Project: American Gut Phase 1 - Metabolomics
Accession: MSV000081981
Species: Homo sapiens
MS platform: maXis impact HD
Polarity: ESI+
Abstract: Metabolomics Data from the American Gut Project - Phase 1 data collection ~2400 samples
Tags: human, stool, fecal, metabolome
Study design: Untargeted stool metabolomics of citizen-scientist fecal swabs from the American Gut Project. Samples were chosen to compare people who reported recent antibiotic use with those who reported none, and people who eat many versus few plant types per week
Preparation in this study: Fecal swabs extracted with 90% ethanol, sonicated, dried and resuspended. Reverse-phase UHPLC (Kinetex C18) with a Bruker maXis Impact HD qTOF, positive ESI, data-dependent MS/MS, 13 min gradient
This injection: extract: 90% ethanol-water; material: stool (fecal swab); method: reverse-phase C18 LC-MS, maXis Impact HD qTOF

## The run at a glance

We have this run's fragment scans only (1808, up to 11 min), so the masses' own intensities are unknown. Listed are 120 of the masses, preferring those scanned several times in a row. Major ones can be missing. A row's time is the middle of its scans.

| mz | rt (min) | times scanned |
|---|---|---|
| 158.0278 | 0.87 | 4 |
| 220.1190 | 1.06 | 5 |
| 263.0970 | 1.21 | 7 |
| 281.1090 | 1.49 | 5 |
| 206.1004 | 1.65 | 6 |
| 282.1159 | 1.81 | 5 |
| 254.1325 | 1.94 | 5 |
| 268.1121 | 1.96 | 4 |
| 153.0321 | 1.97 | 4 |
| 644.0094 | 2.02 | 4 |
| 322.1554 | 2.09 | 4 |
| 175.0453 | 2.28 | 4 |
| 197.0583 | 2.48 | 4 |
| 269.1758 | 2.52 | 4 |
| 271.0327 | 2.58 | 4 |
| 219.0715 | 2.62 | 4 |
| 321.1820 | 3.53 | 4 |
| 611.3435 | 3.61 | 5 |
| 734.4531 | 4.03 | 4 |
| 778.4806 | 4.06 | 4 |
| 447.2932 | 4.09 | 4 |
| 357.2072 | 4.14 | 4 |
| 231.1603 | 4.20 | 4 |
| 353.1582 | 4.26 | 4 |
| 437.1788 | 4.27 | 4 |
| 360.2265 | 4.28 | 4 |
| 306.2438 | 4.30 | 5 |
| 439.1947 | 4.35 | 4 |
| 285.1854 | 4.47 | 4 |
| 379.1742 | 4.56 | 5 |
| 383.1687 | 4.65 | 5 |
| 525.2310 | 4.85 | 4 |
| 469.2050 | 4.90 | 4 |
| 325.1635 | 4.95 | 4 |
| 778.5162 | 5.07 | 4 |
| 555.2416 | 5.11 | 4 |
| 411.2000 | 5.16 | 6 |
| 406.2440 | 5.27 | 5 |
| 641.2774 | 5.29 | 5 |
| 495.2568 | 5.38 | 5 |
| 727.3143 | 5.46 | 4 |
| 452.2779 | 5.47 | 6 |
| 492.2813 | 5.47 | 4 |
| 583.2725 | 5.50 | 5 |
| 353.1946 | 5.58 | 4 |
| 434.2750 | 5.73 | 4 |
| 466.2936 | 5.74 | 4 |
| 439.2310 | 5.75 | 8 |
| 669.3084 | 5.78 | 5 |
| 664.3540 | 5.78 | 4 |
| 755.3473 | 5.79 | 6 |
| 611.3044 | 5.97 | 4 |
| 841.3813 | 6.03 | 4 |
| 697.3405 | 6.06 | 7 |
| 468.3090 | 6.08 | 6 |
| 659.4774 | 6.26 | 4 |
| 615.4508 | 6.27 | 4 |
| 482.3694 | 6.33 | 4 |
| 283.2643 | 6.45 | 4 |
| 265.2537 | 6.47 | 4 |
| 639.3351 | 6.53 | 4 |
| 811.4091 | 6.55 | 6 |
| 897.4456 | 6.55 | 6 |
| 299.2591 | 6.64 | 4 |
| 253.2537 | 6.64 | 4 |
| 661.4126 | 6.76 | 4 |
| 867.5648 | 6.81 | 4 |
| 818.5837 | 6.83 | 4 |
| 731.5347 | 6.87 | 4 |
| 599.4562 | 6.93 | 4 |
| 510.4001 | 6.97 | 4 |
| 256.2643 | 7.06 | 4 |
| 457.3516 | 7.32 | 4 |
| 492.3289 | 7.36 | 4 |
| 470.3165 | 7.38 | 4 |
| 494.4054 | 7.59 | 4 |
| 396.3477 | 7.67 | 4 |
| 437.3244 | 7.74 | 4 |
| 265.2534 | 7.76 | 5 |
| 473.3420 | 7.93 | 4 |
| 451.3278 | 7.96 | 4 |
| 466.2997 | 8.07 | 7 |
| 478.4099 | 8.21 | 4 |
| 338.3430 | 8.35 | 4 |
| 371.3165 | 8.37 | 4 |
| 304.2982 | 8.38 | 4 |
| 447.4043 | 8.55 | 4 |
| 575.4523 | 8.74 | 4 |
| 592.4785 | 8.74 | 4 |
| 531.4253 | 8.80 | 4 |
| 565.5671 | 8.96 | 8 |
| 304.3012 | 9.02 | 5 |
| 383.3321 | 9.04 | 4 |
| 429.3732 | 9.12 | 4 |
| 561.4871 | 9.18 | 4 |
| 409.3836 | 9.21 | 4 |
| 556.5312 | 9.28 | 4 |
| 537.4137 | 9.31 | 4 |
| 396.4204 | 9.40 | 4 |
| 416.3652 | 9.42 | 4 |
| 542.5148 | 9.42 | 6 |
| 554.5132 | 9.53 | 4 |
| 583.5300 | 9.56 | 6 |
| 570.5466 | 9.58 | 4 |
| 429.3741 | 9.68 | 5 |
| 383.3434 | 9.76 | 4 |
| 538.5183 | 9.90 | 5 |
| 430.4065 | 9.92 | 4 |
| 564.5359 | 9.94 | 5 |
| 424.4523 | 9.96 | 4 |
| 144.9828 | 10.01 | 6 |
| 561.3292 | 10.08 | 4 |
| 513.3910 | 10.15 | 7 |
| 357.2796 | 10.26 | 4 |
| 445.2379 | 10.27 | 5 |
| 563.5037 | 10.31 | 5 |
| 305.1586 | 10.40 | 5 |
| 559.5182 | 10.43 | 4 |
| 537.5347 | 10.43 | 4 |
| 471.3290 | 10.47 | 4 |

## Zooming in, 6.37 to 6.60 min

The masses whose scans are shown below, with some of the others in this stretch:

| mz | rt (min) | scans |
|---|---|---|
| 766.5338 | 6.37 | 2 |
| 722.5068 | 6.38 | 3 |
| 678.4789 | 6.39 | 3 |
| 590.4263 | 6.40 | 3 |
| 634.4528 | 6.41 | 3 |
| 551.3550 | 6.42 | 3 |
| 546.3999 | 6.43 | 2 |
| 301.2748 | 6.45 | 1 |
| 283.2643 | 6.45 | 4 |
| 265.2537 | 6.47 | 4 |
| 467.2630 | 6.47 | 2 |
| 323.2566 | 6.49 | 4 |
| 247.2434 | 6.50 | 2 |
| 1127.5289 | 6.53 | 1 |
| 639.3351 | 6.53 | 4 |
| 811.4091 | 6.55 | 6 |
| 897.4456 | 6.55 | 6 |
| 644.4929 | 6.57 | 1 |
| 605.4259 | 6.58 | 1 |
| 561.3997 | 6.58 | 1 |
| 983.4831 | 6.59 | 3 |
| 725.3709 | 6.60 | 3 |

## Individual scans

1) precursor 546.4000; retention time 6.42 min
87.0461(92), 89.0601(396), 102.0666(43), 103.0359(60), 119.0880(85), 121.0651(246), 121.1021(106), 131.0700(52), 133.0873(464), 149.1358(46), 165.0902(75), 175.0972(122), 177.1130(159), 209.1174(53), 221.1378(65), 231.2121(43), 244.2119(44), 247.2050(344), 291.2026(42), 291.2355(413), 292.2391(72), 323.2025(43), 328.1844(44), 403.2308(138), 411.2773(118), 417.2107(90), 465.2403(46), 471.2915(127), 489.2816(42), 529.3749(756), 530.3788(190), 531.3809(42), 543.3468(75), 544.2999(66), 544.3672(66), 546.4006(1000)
Ion C29H56NO8+, likely [M+NH4]+ of C29H52O8; structure open.
Assigned peaks:
  m/z 121.0651 C8H9O+
  m/z 131.0700 C6H11O3+
  m/z 165.0902 C10H13O2+
  m/z 175.0972 C8H15O4+
  m/z 209.1174 C12H17O3+
  m/z 247.2050 C17H27O+
  m/z 403.2308 C20H35O8+
  m/z 529.3749 C29H53O8+
  m/z 546.4006 precursor
Ranked candidates for C29H52O8 [M+NH4]+:
  CCCCCCC(C)(C)c1ccc(OCCOCCOCCOCCOCCOCCOCCO)cc1 (0.21)
  CCCCCCCCCc1ccc(OCCOCCOCCOCCOCCOCCOCCO)cc1 (0.12)
  not listed (0.67)

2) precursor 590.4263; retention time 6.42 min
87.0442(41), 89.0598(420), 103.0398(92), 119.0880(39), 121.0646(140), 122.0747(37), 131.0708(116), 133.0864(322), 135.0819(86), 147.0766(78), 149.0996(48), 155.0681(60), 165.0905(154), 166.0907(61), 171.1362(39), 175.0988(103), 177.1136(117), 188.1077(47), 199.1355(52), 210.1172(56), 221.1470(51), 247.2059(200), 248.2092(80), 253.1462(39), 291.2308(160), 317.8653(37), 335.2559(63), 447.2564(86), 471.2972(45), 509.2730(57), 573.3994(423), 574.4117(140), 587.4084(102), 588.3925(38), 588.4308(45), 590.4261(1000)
Ion formula probably C31H60NO9+.
Assigned peaks:
  m/z 87.0442 C4H7O2+
  m/z 103.0398 C4H7O3+
  m/z 121.0646 C8H9O+
  m/z 131.0708 C6H11O3+
  m/z 165.0905 C10H13O2+
  m/z 175.0988 C11H13NO+•
  m/z 188.1077 C12H14NO+
  m/z 199.1355 C14H17N+•
  m/z 247.2059 C17H27O+
  m/z 291.2308 C19H31O2+
  m/z 447.2564 C22H39O9+
  m/z 573.3994 C31H57O9+
  m/z 590.4261 precursor

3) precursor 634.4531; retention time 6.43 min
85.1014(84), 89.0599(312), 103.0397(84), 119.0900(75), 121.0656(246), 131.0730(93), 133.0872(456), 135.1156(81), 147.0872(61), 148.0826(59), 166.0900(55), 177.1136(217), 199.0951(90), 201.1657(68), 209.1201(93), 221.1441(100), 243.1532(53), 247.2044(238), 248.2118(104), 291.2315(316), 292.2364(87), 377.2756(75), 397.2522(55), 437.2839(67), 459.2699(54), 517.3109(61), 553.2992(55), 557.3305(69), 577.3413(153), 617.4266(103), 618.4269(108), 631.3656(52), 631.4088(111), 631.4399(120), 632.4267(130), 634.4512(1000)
The ion is C33H64NO10+.

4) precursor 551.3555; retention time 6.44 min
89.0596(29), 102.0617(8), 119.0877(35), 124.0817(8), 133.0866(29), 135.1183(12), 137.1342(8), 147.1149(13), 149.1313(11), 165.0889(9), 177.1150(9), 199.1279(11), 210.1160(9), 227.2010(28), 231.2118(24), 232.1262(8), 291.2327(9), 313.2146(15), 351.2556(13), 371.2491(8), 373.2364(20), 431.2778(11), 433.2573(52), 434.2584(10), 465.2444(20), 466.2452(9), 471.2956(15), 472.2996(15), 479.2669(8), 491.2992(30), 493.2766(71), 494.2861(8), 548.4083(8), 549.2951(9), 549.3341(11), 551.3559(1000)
Comes out with scan 1, and the two masses fit one molecule, C29H52O8, as [M+NH4]+ there and [M+Na]+ here. From this scan alone: Ion formula probably C31H51O8+. A better scan would help confirm this.
Assigned peaks:
  m/z 149.1313 C11H17+
  m/z 227.2010 C14H27O2+
  m/z 291.2327 C19H31O2+
  m/z 313.2146 C21H29O2+
  m/z 373.2364 C23H33O4+
  m/z 431.2778 C26H39O5+
  m/z 433.2573 C25H37O6+
  m/z 465.2444 C25H37O8+
  m/z 471.2956 C25H43O8+
  m/z 472.2996 C25H44O8+•
  m/z 491.2992 C28H43O7+
  m/z 493.2766 C27H41O8+
  m/z 494.2861 C27H42O8+•
  m/z 551.3559 precursor

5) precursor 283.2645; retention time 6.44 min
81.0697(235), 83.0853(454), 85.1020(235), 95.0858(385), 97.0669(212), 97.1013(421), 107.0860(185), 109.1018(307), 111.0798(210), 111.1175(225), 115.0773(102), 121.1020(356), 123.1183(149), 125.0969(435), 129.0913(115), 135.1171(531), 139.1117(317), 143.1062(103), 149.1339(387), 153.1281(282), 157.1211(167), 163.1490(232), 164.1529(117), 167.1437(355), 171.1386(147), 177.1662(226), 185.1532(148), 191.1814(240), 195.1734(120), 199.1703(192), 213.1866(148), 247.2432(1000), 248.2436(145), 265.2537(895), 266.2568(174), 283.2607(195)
The ion is C18H35O2+.
Assigned peaks:
  m/z 81.0697 C6H9+
  m/z 83.0853 C6H11+
  m/z 85.1020 C6H13+
  m/z 95.0858 C7H11+
  m/z 97.1013 C7H13+
  m/z 107.0860 C8H11+
  m/z 109.1018 C8H13+
  m/z 111.0798 C7H11O+
  m/z 111.1175 C8H15+
  m/z 129.0913 C7H13O2+
  m/z 135.1171 C10H15+
  m/z 139.1117 C9H15O+
  m/z 143.1062 C8H15O2+
  m/z 157.1211 C9H17O2+
  m/z 167.1437 C11H19O+
  m/z 171.1386 C10H19O2+
  m/z 185.1532 C11H21O2+
  m/z 195.1734 C13H23O+
  m/z 265.2537 C18H33O+
  m/z 283.2607 precursor

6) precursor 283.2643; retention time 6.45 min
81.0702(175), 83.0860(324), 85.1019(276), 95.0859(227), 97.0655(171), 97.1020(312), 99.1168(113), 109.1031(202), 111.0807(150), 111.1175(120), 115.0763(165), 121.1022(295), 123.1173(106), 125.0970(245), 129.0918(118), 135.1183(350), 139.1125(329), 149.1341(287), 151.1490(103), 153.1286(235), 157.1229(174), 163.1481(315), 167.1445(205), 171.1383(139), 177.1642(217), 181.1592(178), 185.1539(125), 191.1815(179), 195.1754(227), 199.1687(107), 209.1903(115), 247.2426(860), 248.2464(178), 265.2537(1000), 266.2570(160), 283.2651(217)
The ion is C18H35O2+. A better scan would help confirm this.
Assigned peaks:
  m/z 81.0702 C6H9+
  m/z 83.0860 C6H11+
  m/z 85.1019 C6H13+
  m/z 95.0859 C7H11+
  m/z 97.0655 C6H9O+
  m/z 97.1020 C7H13+
  m/z 99.1168 C7H15+
  m/z 111.0807 C7H11O+
  m/z 111.1175 C8H15+
  m/z 123.1173 C9H15+
  m/z 157.1229 C9H17O2+
  m/z 171.1383 C10H19O2+
  m/z 181.1592 C12H21O+
  m/z 185.1539 C11H21O2+
  m/z 199.1687 C12H23O2+
  m/z 209.1903 C14H25O+
  m/z 247.2426 C18H31+
  m/z 265.2537 C18H33O+
  m/z 283.2651 precursor

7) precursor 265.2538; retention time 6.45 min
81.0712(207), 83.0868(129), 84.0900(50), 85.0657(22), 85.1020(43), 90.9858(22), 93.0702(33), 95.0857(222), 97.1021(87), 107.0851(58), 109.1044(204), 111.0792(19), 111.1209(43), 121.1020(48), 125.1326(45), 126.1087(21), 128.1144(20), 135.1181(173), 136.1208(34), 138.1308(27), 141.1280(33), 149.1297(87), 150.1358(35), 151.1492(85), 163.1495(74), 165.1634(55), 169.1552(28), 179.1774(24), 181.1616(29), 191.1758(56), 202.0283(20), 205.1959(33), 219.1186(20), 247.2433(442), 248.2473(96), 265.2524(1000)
The ion is C18H33O+. A better scan would help confirm this.

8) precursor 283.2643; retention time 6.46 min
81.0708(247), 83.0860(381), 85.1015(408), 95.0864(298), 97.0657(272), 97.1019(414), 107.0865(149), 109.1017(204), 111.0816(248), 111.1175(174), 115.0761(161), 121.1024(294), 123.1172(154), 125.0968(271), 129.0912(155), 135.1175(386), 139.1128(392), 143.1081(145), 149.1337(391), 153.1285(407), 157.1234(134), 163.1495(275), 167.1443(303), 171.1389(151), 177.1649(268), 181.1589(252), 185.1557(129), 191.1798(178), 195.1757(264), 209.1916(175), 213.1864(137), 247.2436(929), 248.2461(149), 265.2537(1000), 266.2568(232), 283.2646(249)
The ion is C18H35O2+. A better scan would help confirm this.

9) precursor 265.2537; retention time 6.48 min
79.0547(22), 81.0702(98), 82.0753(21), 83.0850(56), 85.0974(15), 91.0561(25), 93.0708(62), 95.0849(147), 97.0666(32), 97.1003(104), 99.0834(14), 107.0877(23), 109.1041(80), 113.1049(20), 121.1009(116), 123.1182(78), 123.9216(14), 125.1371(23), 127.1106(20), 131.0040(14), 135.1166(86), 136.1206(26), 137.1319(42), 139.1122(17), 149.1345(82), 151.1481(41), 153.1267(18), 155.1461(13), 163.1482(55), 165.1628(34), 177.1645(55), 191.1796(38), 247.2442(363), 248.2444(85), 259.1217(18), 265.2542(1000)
Small ions: 163.1482 C12H19+, 151.1481 C11H19+, 137.1319 C10H17+, 135.1166 C10H15+, 121.1009 C9H13+, 97.1003 C7H13+, 95.0849 C7H11+, 83.0850 C6H11+, 81.0702 C6H9+, 79.0547 C6H7+. No formula scored well. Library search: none.

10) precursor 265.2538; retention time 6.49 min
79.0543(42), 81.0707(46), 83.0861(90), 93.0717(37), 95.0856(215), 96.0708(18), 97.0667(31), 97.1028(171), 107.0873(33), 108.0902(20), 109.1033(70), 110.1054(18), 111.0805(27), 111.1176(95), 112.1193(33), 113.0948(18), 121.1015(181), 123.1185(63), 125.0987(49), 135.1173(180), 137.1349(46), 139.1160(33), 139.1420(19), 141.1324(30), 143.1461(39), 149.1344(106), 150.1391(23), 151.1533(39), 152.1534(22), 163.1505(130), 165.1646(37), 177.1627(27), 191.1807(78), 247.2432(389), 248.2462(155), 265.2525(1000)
The ion is C18H33O+. A better scan would help confirm this.

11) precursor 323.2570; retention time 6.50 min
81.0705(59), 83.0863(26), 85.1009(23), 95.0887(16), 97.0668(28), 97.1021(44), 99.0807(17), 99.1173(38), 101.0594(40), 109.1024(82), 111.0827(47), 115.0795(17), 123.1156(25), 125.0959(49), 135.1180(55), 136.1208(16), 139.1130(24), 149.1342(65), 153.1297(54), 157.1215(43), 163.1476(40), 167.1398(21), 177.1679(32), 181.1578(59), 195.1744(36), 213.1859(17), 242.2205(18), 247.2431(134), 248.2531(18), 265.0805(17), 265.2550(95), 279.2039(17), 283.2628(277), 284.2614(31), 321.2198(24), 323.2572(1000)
Ion formula probably C18H36NaO3+.
Assigned peaks:
  m/z 81.0705 C6H9+
  m/z 83.0863 C6H11+
  m/z 85.1009 C6H13+
  m/z 99.0807 C6H11O+
  m/z 99.1173 C7H15+
  m/z 101.0594 C5H9O2+
  m/z 125.0959 C8H13O+
  m/z 157.1215 C9H17O2+
  m/z 163.1476 C12H19+
  m/z 167.1398 C9H20NaO+
  m/z 181.1578 C12H21O+
  m/z 195.1744 C13H23O+
  m/z 247.2431 C18H31+
  m/z 283.2628 C18H35O2+
  m/z 323.2572 precursor

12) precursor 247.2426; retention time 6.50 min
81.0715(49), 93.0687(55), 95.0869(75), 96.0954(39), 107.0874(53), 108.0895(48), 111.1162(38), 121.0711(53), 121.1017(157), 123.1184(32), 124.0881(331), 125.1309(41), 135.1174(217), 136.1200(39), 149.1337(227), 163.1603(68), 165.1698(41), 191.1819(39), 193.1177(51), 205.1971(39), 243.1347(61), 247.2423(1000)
Ion formula probably C18H31+.

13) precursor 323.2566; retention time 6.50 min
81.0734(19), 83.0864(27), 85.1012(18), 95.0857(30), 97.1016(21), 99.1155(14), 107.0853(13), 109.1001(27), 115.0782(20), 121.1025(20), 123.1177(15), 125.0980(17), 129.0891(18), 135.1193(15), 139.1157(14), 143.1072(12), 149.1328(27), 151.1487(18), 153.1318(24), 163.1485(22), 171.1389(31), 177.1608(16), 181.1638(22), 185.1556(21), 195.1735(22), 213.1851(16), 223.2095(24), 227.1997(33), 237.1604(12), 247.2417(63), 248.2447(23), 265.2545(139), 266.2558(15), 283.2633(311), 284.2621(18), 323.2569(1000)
Ion formula probably C18H36NaO3+.
Assigned peaks:
  m/z 83.0864 C6H11+
  m/z 85.1012 C6H13+
  m/z 95.0857 C7H11+
  m/z 97.1016 C7H13+
  m/z 107.0853 C8H11+
  m/z 109.1001 C8H13+
  m/z 149.1328 C11H17+
  m/z 151.1487 C11H19+
  m/z 163.1485 C12H19+
  m/z 195.1735 C13H23O+
  m/z 213.1851 C13H25O2+
  m/z 227.1997 C14H27O2+
  m/z 247.2417 C18H31+
  m/z 283.2633 C18H35O2+
  m/z 323.2569 precursor

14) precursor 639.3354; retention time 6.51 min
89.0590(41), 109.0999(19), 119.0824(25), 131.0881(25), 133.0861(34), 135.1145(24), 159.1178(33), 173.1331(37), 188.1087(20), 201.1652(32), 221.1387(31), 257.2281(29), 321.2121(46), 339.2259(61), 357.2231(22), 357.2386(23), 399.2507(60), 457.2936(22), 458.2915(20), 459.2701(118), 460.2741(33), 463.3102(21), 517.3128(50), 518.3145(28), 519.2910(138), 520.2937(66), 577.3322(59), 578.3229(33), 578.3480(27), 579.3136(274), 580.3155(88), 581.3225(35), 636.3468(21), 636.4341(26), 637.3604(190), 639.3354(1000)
Ion formula probably C31H52NaO12+. A better scan would help confirm this.
Assigned peaks:
  m/z 89.0590 C4H9O2+
  m/z 173.1331 C13H17+
  m/z 221.1387 C10H21O5+
  m/z 357.2231 C17H34NaO6+
  m/z 357.2386 C21H34NaO3+
  m/z 399.2507 C23H36NaO4+
  m/z 459.2701 C25H40NaO6+
  m/z 577.3322 C30H50NaO9+
  m/z 579.3136 C29H48NaO10+
  m/z 639.3354 precursor

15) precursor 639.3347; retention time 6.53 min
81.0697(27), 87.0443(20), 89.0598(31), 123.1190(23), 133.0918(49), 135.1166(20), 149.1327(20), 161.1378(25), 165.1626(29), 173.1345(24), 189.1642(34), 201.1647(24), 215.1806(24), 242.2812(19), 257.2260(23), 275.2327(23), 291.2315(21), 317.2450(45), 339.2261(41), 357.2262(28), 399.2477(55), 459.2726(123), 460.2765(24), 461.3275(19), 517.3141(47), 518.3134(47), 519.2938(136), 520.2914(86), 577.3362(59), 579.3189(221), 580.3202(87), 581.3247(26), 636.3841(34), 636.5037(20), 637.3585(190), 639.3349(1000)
Ion formula probably C31H52NaO12+. A better scan would help confirm this.

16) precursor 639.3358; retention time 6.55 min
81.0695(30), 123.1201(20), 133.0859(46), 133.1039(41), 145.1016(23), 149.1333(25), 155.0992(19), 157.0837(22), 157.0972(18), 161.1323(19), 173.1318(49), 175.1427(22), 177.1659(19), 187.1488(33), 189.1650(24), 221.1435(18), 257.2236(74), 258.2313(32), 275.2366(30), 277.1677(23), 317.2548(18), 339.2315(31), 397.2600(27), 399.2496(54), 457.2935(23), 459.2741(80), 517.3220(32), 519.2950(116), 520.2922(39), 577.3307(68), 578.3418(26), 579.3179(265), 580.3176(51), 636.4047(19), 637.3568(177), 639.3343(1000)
Ion formula probably C31H52NaO12+. A better scan would help confirm this.
Assigned peaks:
  m/z 81.0695 C6H9+
  m/z 145.1016 C11H13+
  m/z 157.0837 C6H14NaO3+
  m/z 161.1323 C12H17+
  m/z 173.1318 C13H17+
  m/z 187.1488 C14H19+
  m/z 275.2366 C19H31O+
  m/z 339.2315 C23H31O2+
  m/z 397.2600 C22H37O6+
  m/z 399.2496 C23H36NaO4+
  m/z 517.3220 C23H49O12+
  m/z 577.3307 C30H50NaO9+
  m/z 579.3179 C31H47O10+
  m/z 580.3176 C29H49NaO10+•
  m/z 639.3343 precursor

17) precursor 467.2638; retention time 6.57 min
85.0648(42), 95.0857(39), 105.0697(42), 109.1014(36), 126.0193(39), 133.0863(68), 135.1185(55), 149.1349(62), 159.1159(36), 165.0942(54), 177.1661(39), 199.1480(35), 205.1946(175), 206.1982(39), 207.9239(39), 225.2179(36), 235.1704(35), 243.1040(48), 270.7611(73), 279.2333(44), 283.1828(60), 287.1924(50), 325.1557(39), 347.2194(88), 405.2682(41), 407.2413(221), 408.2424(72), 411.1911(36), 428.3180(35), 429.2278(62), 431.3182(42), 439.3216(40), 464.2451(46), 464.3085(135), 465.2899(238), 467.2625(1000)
Ion formula probably C23H40NaO8+. A better scan would help confirm this.

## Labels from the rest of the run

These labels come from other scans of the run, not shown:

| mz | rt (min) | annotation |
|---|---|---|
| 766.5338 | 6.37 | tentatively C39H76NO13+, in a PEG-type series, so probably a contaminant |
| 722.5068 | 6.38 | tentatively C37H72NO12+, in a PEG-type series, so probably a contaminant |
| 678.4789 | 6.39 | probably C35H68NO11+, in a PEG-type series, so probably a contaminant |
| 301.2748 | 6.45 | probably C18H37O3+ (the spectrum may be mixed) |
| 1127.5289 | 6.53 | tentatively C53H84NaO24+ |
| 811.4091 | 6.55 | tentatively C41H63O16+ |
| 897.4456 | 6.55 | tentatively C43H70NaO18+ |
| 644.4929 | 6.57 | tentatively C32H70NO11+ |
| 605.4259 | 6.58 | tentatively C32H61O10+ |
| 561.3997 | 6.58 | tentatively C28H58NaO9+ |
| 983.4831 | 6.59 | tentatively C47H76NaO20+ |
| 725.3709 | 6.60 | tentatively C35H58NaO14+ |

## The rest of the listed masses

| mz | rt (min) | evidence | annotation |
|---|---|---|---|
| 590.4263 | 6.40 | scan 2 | tentatively C31H60NO9+, in a PEG-type series, so probably a contaminant |
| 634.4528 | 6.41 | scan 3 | probably C33H64NO10+, in a PEG-type series, so probably a contaminant |
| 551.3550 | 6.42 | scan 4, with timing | tentatively C31H51O8+, though it may just be [M+Na]+ of the molecule that gives 546.3999 (C29H52O8) |
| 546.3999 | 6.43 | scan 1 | probably C29H52O8 [M+NH4]+, in a PEG-type series, so probably a contaminant |
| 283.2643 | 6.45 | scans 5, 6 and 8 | C18H35O2+ |
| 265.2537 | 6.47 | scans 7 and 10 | probably C18H33O+ |
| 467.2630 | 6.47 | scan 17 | tentatively C23H40NaO8+ |
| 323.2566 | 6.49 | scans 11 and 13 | tentatively C18H36NaO3+ |
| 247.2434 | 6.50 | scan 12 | tentatively C18H31+ |
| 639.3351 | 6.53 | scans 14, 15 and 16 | tentatively C31H52NaO12+ |